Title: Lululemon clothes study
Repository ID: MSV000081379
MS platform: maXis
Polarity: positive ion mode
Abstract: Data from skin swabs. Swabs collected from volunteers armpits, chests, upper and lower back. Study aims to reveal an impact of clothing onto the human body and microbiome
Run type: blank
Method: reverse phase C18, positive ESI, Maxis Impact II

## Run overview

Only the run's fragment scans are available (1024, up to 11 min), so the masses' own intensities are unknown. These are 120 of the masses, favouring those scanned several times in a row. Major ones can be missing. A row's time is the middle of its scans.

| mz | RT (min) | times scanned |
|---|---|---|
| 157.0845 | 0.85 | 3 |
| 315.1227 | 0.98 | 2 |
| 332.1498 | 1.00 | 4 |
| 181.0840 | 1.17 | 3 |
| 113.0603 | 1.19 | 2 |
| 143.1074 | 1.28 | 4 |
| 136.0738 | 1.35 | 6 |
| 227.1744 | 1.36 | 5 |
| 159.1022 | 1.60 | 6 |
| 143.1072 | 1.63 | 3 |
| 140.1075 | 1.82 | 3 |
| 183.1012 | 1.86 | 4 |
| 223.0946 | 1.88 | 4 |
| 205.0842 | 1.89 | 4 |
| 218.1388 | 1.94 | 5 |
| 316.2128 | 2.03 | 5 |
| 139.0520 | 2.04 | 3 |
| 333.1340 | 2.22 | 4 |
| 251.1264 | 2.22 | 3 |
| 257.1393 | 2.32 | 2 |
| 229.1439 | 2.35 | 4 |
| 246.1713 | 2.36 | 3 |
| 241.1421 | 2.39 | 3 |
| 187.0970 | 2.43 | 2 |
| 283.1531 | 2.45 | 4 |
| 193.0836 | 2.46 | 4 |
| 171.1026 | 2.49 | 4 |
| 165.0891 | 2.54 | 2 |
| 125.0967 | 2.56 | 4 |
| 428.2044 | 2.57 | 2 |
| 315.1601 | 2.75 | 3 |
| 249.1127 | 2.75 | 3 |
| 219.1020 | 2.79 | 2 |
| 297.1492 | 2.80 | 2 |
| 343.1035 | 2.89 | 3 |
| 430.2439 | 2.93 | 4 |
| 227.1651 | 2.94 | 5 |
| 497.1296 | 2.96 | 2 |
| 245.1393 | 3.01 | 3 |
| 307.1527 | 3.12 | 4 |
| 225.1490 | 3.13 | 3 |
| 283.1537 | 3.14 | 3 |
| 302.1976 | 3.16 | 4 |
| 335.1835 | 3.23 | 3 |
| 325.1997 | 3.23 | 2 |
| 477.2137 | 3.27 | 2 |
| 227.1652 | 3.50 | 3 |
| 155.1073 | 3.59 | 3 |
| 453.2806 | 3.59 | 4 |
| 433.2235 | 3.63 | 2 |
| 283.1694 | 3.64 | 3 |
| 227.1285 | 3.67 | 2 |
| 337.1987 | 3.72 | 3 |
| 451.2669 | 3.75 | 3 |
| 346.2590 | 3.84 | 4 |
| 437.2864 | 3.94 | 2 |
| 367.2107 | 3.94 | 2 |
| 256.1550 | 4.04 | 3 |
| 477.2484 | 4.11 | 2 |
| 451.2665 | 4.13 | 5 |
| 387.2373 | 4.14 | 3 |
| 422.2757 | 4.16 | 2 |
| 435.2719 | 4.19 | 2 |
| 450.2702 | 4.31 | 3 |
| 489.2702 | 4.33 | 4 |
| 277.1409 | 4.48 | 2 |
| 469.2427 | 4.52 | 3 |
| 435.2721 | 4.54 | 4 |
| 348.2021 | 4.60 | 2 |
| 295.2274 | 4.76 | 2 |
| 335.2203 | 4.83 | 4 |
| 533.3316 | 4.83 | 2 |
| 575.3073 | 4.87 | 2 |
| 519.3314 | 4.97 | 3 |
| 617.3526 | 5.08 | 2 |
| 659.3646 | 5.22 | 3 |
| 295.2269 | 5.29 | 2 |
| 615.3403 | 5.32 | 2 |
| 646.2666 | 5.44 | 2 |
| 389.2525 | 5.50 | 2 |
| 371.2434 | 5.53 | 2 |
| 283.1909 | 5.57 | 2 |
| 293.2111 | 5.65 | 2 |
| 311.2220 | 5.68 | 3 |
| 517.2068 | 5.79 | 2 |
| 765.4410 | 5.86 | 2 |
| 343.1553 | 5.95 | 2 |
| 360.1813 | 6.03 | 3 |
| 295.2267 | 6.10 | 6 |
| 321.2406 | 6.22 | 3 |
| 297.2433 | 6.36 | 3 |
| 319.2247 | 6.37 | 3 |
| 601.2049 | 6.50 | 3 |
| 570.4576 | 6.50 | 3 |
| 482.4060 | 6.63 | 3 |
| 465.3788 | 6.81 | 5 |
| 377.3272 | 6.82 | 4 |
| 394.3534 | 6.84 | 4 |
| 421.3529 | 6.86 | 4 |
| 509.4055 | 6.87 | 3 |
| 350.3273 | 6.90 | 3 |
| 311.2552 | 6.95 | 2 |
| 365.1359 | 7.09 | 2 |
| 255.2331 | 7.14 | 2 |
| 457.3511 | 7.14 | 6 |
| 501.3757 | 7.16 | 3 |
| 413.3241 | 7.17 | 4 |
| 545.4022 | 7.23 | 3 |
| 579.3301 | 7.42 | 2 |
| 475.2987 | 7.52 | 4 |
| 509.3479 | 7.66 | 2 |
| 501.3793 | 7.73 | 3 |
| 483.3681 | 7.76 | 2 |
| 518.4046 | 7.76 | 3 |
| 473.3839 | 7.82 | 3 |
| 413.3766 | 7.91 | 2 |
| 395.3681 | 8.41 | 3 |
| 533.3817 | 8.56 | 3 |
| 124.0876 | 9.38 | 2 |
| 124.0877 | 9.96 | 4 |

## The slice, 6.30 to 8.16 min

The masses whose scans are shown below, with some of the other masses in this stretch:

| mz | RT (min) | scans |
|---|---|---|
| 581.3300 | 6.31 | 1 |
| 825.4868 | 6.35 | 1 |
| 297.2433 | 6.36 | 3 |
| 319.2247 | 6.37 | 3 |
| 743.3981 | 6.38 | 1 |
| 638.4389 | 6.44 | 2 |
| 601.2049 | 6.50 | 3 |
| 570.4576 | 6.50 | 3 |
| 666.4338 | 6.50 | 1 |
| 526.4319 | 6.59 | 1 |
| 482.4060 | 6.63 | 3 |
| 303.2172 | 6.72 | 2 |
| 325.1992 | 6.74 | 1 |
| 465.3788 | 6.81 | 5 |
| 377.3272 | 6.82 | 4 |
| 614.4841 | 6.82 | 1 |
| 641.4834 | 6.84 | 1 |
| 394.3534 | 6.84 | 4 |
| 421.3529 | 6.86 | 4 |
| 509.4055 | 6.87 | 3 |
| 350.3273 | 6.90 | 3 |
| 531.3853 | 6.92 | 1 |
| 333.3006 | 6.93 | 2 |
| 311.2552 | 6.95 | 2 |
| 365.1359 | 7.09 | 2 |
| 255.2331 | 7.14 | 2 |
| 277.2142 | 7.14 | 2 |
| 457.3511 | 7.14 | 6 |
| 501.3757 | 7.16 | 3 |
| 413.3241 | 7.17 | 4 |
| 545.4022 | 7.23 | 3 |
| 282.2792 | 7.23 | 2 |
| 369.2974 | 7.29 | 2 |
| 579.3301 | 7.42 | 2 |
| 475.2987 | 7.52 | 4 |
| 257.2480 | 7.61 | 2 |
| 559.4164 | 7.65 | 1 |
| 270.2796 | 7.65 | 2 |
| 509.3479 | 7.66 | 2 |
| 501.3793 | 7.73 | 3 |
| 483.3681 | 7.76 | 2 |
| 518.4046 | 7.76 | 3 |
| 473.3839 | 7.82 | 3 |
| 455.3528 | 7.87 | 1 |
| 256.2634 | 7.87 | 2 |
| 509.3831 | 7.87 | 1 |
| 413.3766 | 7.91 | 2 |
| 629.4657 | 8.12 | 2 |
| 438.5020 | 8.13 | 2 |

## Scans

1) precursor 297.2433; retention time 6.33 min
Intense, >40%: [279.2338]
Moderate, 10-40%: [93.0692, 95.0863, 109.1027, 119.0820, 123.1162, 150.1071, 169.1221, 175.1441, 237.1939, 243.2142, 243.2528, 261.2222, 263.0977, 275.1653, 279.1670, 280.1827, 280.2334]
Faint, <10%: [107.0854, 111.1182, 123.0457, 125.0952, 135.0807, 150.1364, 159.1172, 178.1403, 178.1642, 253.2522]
Ion formula probably C18H33O3+. (p = 0.87).
Peaks:
  279.2338 C18H31O2+ (H2O lost)
  261.2222 C18H29O+ (2 H2O lost)
  253.2522 C17H33O+ (CO2 lost)
  169.1221 C10H17O2+
  159.1172 C12H15+
  135.0807 C9H11O+
  125.0952 C8H13O+
  123.1162 C9H15+
  123.0457 C7H7O2+
  111.1182 C8H15+
  109.1027 C8H13+
  107.0854 C8H11+
  95.0863 C7H11+
  93.0692 C7H9+

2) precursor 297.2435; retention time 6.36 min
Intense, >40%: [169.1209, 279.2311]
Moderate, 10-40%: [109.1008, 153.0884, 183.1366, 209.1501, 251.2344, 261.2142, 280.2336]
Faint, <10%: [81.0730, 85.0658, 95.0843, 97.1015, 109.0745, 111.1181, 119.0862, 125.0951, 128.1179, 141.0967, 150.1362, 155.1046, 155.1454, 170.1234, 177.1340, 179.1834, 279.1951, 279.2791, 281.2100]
Ion formula probably C18H33O3+. (p = 0.85).
Peaks:
  281.2100 C17H29O3+ (CH4 lost)
  279.2311 C18H31O2+ (H2O lost)
  251.2344 C17H31O+ (CH2O2 lost)
  183.1366 C11H19O2+
  169.1209 C10H17O2+
  125.0951 C8H13O+
  119.0862 C9H11+
  111.1181 C8H15+
  109.1008 C8H13+
  97.1015 C7H13+
  95.0843 C7H11+
  85.0658 C5H9O+

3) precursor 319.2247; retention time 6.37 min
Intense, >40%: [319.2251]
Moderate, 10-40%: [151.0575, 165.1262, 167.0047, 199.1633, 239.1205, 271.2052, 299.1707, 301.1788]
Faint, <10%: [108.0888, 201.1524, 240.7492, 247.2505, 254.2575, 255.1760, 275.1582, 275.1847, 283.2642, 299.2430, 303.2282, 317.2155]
Ion formula probably C20H31O3+. This scan alone may not settle the call.

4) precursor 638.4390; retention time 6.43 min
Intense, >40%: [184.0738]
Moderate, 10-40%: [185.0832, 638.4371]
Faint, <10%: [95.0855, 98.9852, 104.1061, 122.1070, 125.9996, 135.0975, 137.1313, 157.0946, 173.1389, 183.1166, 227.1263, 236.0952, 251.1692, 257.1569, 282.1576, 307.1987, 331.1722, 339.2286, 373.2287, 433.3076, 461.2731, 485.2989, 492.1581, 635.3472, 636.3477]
Tentatively the lipid PS O-26:0 (C32H64NO9P, [M+H]+). (p = 0.57).
Peaks:
  638.4371 C32H65NO9P+ precursor
  433.3076 C23H46O5P+
  227.1263 C12H19O4+
  137.1313 C10H17+
  104.1061 C5H14NO+
  98.9852 H4O4P+
  95.0855 C7H11+

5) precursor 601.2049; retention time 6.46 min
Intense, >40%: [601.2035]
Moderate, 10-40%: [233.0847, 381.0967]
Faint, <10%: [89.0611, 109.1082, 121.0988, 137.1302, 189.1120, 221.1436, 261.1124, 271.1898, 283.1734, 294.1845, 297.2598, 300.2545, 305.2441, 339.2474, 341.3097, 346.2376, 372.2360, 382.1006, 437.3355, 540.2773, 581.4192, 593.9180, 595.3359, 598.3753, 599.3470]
Ion formula probably C25H38NaO15+. The call may need more than this one scan.

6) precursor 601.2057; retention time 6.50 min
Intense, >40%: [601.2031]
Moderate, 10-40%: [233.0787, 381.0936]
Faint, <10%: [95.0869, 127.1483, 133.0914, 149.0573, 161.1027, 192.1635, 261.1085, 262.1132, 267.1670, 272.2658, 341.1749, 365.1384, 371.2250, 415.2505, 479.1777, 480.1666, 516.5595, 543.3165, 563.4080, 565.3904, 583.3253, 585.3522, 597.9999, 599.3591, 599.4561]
Low-mass fragments fit 127.1483 C9H19+, 95.0869 C7H11+.

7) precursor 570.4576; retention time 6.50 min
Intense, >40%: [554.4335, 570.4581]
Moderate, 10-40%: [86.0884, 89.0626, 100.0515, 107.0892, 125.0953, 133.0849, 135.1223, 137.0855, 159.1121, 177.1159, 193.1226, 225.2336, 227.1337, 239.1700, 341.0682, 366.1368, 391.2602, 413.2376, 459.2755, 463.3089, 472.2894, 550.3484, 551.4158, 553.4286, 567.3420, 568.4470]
Ion formula probably C29H64NO9+. This scan alone may not settle the call. Much of the strong signal is not assigned to this ion.

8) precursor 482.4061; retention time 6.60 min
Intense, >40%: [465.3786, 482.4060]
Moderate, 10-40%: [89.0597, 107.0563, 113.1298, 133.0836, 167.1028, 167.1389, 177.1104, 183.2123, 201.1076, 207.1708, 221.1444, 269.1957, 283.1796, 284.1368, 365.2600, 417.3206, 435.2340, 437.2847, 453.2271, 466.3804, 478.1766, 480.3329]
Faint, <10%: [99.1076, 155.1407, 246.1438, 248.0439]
Ion formula probably C25H56NO7+. This scan alone may not settle the call. Much of the strong signal is not assigned to this ion.

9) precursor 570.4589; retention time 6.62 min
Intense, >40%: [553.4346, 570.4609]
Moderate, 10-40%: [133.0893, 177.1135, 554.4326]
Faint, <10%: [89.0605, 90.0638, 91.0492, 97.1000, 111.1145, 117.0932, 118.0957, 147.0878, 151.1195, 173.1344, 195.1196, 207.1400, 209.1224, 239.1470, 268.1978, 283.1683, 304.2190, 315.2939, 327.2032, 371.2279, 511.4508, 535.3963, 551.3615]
Ion formula probably C29H64NO9+. (p = 0.86). Class: Organooxygen compounds. This scan alone may not settle the call.
Peaks:
  570.4609 C29H64NO9+ precursor
  554.4326 C28H60NO9+ (CH4 lost)
  553.4346 C29H61O9+ (NH3 lost)
  371.2279 C16H35O9+
  327.2032 C14H31O8+
  239.1470 C10H23O6+
  207.1400 C13H19O2+
  177.1135 C8H17O4+
  173.1344 C13H17+
  97.1000 C7H13+
  89.0605 C4H9O2+

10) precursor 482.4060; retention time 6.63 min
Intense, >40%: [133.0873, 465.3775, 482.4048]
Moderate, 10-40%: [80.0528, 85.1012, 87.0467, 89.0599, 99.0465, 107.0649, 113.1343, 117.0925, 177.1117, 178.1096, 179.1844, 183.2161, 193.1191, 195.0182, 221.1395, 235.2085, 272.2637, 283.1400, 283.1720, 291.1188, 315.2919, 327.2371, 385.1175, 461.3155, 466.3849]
C25H56NO7+; most likely C25H52O7 as [M+NH4]+. No structure assigned. (p = 0.80). Class: Organooxygen compounds. This scan alone may not settle the call.
Peaks:
  465.3775 C25H53O7+ (NH3 lost)
  283.1720 C12H27O7+
  235.2085 C16H27O+
  178.1096 C7H16NO4+
  117.0925 C6H13O2+
  113.1343 C8H17+
  85.1012 C6H13+
Possible structures for C25H52O7 [M+NH4]+ (probability):
  CCCCCCCCCCCCCOCCOCCOCCOCCOCCOCCO (0.27)
  CC(C)CCCCCCCCCCOCCOCCOCCOCCOCCOCCO (0.12)
  something else (0.61)

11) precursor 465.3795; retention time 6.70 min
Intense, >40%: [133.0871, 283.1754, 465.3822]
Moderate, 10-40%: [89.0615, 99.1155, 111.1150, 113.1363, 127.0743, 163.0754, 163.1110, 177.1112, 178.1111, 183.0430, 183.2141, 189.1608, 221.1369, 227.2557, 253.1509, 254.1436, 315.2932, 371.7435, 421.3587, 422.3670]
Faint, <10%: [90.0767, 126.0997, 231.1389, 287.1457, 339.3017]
Ion formula probably C25H53O7+.

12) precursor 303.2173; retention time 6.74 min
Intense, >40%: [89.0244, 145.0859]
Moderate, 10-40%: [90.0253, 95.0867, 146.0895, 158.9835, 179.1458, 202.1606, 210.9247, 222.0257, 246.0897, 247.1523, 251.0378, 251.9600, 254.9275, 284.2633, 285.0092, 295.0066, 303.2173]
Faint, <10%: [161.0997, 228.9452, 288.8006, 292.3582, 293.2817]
Composition C16H31O5+; not identified further. This scan alone may not settle the call.

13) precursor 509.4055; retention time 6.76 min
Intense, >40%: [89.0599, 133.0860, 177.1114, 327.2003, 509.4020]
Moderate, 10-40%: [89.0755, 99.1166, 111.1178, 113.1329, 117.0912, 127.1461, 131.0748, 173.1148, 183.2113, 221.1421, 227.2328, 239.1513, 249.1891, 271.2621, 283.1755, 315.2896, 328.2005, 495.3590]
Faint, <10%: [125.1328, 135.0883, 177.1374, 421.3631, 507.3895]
C27H57O8+; most likely C27H56O8 as [M+H]+. No structure assigned. (p = 0.85).
Peaks:
  509.4020 C27H57O8+ precursor
  327.2003 C14H31O8+
  315.2896 C19H39O3+
  283.1755 C12H27O7+
  271.2621 C17H35O2+
  239.1513 C10H23O6+
  183.2113 C13H27+
  125.1328 C9H17+
  117.0912 C6H13O2+
  113.1329 C8H17+
  111.1178 C8H15+
  99.1166 C7H15+
Possible structures for C27H56O8 [M+H]+ (probability):
  CCCCCCCCCCCCCOCCOCCOCCOCCOCCOCCOCCO (0.27)
  CC(C)CCCCCCCCCCOCCOCCOCCOCCOCCOCCOCCO (0.11)
  something else (0.62)

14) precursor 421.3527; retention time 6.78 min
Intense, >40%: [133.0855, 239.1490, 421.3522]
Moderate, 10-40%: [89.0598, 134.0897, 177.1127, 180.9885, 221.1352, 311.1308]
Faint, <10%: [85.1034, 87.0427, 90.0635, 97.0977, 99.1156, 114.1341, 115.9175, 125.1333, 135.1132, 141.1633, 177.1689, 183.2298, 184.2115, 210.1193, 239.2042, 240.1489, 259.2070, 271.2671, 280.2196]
C23H49O6+; most likely C23H48O6 as [M+H]+. No structure assigned.

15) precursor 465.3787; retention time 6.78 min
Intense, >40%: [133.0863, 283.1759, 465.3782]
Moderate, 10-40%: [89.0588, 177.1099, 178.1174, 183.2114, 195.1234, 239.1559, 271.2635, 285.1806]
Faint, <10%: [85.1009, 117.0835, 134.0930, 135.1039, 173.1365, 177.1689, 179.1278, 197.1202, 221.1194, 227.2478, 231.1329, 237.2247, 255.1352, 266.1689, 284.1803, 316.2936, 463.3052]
Ion formula probably C25H53O7+. (p = 0.57).
Peaks:
  465.3782 C25H53O7+ precursor
  283.1759 C12H27O7+
  271.2635 C17H35O2+
  195.1234 C8H19O5+
  183.2114 C13H27+
  179.1278 C8H19O4+
  85.1009 C6H13+
Possible structures for C25H52O7 [M+H]+ (probability):
  CCCCCCCCCCCCCOCCOCCOCCOCCOCCOCCO (0.37)
  CC(C)CCCCCCCCCCOCCOCCOCCOCCOCCOCCO (0.03)
  something else (0.60)

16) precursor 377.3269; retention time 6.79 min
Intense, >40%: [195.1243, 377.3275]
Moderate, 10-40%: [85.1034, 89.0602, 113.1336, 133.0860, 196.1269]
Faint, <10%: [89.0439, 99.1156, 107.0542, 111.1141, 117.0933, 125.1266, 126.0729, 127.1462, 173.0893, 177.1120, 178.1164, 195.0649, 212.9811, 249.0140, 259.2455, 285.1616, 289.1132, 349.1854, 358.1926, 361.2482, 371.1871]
Ion formula probably C21H45O5+. (p = 0.57).
Peaks:
  377.3275 C21H45O5+ precursor
  195.1243 C8H19O5+
  113.1336 C8H17+
  99.1156 C7H15+
Possible structures for C21H44O5 [M+H]+ (probability):
  2-[2-[2-(2-tridecoxyethoxy)ethoxy]ethoxy]ethanol, CCCCCCCCCCCCCOCCOCCOCCOCCO (0.38)
  2-[2-[2-[2-(11-methyldodecoxy)ethoxy]ethoxy]ethoxy]ethanol, CC(C)CCCCCCCCCCOCCOCCOCCOCCO (0.03)
  something else (0.59)

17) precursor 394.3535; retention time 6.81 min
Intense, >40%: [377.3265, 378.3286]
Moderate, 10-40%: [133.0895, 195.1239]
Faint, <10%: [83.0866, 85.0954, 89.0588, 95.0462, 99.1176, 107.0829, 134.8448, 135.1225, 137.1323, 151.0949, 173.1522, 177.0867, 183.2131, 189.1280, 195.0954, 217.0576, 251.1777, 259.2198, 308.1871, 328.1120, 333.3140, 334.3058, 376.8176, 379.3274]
C21H48NO5+; most likely C21H44O5 as [M+NH4]+. No structure assigned. This scan alone may not settle the call. (p = 0.70).
Peaks:
  377.3265 C21H45O5+ (NH3 lost)
  195.1239 C8H19O5+
  173.1522 C10H21O2+
  83.0866 C6H11+

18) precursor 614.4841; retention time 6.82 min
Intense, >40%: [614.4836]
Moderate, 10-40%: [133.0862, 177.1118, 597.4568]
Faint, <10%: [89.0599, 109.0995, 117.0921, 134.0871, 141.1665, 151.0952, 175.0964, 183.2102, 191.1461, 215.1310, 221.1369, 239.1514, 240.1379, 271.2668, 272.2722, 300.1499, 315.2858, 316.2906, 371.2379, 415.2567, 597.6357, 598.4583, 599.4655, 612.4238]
Composition C31H68NO10+; not identified further. (p = 0.98). Class: Organooxygen compounds.
Peaks:
  614.4836 C31H68NO10+ precursor
  597.4568 C31H65O10+ (NH3 lost)
  415.2567 C18H39O10+
  315.2858 C19H39O3+
  240.1379 C16H18NO+
  221.1369 C10H21O5+
  183.2102 C13H27+
  177.1118 C8H17O4+
  175.0964 C8H15O4+
  151.0952 C6H15O4+
  133.0862 C6H13O3+
  117.0921 C6H13O2+
  109.0995 C8H13+
  89.0599 C4H9O2+

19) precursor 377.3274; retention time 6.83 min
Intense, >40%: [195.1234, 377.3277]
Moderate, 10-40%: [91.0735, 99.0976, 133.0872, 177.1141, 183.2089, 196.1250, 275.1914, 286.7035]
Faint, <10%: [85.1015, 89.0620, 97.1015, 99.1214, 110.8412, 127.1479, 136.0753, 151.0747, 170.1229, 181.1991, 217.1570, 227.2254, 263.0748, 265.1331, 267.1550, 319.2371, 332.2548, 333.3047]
Comes out with scan 17, and the two masses fit one molecule, C21H44O5, as [M+NH4]+ there and [M+H]+ here. The ion is then C21H45O5+.
Peaks:
  377.3277 C21H45O5+ precursor
  195.1234 C8H19O5+
  183.2089 C13H27+
  127.1479 C9H19+
  97.1015 C7H13+
  85.1015 C6H13+
Possible structures for C21H44O5 [M+H]+ (probability):
  2-[2-[2-(2-tridecoxyethoxy)ethoxy]ethoxy]ethanol, CCCCCCCCCCCCCOCCOCCOCCOCCO (0.38)
  1-[2-[2-[2-(2-hexoxyethoxy)ethoxy]ethoxy]ethoxy]heptane, CCCCCCCOCCOCCOCCOCCOCCCCCC (0.05)
  1-[2-[2-[2-(2-pentoxyethoxy)ethoxy]ethoxy]ethoxy]octane, CCCCCCCCOCCOCCOCCOCCOCCCCC (0.03)
  something else (0.54)

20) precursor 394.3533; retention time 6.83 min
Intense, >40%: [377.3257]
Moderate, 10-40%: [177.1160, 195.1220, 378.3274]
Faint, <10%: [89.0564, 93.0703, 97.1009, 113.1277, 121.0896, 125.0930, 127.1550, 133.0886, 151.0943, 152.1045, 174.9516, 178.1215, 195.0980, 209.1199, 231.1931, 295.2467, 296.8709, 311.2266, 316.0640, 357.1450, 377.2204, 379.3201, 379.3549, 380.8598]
C21H48NO5+; most likely C21H44O5 as [M+NH4]+. No structure assigned. (p = 0.92). Class: Organooxygen compounds. This scan alone may not settle the call.
Peaks:
  377.3257 C21H45O5+ (NH3 lost)
  195.1220 C8H19O5+
  97.1009 C7H13+
  93.0703 C7H9+
Possible structures for C21H44O5 [M+NH4]+ (probability):
  2-[2-[2-(2-tridecoxyethoxy)ethoxy]ethoxy]ethanol, CCCCCCCCCCCCCOCCOCCOCCOCCO (0.21)
  2-[2-[2-[2-(11-methyldodecoxy)ethoxy]ethoxy]ethoxy]ethanol, CC(C)CCCCCCCCCCOCCOCCOCCOCCO (0.09)
  CCCCCCCCCC(C)CCOCCOCCOCCOCCO (in silico) (0.03)
  something else (0.67)

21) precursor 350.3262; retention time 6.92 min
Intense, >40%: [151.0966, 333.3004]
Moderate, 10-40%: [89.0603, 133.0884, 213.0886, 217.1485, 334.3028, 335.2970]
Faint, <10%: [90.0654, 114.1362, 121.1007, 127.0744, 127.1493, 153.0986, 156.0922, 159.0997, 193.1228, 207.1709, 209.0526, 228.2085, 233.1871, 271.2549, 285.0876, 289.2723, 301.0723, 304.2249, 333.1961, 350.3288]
C19H44NO4+; most likely C19H40O4 as [M+NH4]+. No structure assigned. (p = 0.91). Class: Organooxygen compounds.
Peaks:
  350.3288 C19H44NO4+ precursor
  333.3004 C19H41O4+ (NH3 lost)
  289.2723 C17H37O3+ (C2H7NO lost)
  151.0966 C6H15O4+
  127.1493 C9H19+
  127.0744 C7H11O2+
  121.1007 C9H13+
Possible structures for C19H40O4 [M+NH4]+ (probability):
  2-[2-(2-tridecoxyethoxy)ethoxy]ethanol, CCCCCCCCCCCCCOCCOCCOCCO (0.50)
  2-[2-[2-(11-methyldodecoxy)ethoxy]ethoxy]ethanol, CC(C)CCCCCCCCCCOCCOCCOCCO (0.08)
  something else (0.42)

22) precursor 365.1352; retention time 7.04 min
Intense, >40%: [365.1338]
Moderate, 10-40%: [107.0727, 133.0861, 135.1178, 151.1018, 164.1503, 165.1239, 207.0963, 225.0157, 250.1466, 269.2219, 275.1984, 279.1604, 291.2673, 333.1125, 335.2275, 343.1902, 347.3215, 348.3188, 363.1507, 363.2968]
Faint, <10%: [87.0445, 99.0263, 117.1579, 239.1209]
Precursor loses CH4O to 333.1125. Low-mass fragments fit 135.1178 C10H15+, 87.0445 C4H7O2+.

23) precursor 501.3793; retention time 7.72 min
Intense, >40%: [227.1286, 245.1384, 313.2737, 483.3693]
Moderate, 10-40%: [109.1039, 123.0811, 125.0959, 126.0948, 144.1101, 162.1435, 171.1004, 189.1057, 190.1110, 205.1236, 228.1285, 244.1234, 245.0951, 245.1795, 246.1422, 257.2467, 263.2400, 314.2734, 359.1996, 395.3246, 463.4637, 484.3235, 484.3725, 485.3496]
Composition C28H53O7+; not identified further. Another ion of the same compound would help confirm this. (p = 0.91).
Peaks:
  485.3496 C27H49O7+ (CH4 lost)
  483.3693 C28H51O6+ (H2O lost)
  313.2737 C19H37O3+
  263.2400 C18H31O+
  257.2467 C16H33O2+
  245.1384 C12H21O5+
  227.1286 C12H19O4+
  205.1236 C13H17O2+
  171.1004 C9H15O3+
  125.0959 C8H13O+
  123.0811 C8H11O+

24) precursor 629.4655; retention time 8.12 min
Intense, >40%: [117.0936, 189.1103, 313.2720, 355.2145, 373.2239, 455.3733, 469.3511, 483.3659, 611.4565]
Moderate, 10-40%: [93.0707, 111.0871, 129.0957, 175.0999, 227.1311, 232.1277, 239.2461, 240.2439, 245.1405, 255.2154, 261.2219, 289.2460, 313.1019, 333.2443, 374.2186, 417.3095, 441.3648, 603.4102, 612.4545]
Ranked ion formulas (unconfirmed): C36H61N4O5+ 0.08. Precursor loses H2O to 611.4565. Low-mass fragments fit 93.0707 C7H9+.

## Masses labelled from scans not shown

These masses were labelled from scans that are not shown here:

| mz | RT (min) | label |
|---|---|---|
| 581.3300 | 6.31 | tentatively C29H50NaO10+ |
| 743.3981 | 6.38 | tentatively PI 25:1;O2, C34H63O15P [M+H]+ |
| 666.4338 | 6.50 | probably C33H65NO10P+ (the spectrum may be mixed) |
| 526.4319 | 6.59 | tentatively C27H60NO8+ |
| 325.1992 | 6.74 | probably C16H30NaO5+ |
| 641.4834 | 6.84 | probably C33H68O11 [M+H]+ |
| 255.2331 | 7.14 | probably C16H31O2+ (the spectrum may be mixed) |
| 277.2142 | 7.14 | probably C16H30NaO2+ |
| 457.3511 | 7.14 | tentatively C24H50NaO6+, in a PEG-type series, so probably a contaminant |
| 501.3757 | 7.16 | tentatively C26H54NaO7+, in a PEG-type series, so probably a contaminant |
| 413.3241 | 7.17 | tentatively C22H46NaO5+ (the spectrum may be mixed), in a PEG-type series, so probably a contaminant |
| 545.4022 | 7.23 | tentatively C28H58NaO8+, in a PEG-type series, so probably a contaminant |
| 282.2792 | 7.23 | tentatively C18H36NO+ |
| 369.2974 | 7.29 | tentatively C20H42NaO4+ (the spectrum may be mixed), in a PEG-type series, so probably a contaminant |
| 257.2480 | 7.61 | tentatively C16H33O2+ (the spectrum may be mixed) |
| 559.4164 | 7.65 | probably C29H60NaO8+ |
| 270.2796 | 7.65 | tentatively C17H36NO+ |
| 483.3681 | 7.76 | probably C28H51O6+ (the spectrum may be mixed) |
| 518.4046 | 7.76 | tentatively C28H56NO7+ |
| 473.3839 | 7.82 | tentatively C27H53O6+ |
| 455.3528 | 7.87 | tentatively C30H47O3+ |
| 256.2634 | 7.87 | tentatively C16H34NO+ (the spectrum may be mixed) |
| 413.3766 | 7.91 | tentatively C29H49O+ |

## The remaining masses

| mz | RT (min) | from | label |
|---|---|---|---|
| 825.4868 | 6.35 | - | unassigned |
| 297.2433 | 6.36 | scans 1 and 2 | tentatively C18H33O3+ |
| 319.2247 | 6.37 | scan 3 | tentatively C20H31O3+ |
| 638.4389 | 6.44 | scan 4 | tentatively PS O-26:0, C32H64NO9P [M+H]+ |
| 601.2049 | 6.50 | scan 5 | tentatively C25H38NaO15+ |
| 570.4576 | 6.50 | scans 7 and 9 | tentatively C29H64NO9+ (the spectrum may be mixed) |
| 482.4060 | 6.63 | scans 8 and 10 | probably C25H52O7 [M+NH4]+ |
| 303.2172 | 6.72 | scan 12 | probably C16H31O5+ |
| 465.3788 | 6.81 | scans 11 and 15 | tentatively C25H53O7+, in a PEG-type series, so probably a contaminant |
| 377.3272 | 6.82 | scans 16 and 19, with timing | probably [M+H]+ of the molecule that gives 394.3534 (C21H44O5) |
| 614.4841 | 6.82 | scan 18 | C31H68NO10+ |
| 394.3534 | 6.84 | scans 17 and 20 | probably C21H44O5 [M+NH4]+ |
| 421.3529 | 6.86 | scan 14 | probably C23H48O6 [M+H]+, in a PEG-type series, so probably a contaminant |
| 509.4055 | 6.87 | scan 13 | probably C27H56O8 [M+H]+, in a PEG-type series, so probably a contaminant |
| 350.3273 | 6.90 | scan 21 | probably C19H40O4 [M+NH4]+ |
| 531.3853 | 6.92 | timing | probably [M+Na]+ of the molecule that gives 509.4055 (C27H56O8), in a PEG-type series, so probably a contaminant |
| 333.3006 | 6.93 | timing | probably [M+H]+ of the molecule that gives 350.3273 (C19H40O4) |
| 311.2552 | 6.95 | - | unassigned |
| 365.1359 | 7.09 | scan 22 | unassigned |
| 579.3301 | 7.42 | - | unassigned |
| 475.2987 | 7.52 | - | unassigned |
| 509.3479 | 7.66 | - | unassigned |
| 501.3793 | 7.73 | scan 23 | probably C28H53O7+ |
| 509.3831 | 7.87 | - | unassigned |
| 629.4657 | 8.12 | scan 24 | unassigned |
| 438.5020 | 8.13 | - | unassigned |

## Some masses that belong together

- At 6.84 min, 2 masses probably come from one molecule, C21H44O5: 394.3534 [M+NH4]+ and 377.3272 [M+H]+.
- At 6.87 min, 2 masses probably come from one molecule, C27H56O8, in a PEG-type series, so probably a contaminant: 509.4055 [M+H]+ and 531.3853 [M+Na]+.
- At 6.90 min, 2 masses probably come from one molecule, C19H40O4: 350.3273 [M+NH4]+ and 333.3006 [M+H]+.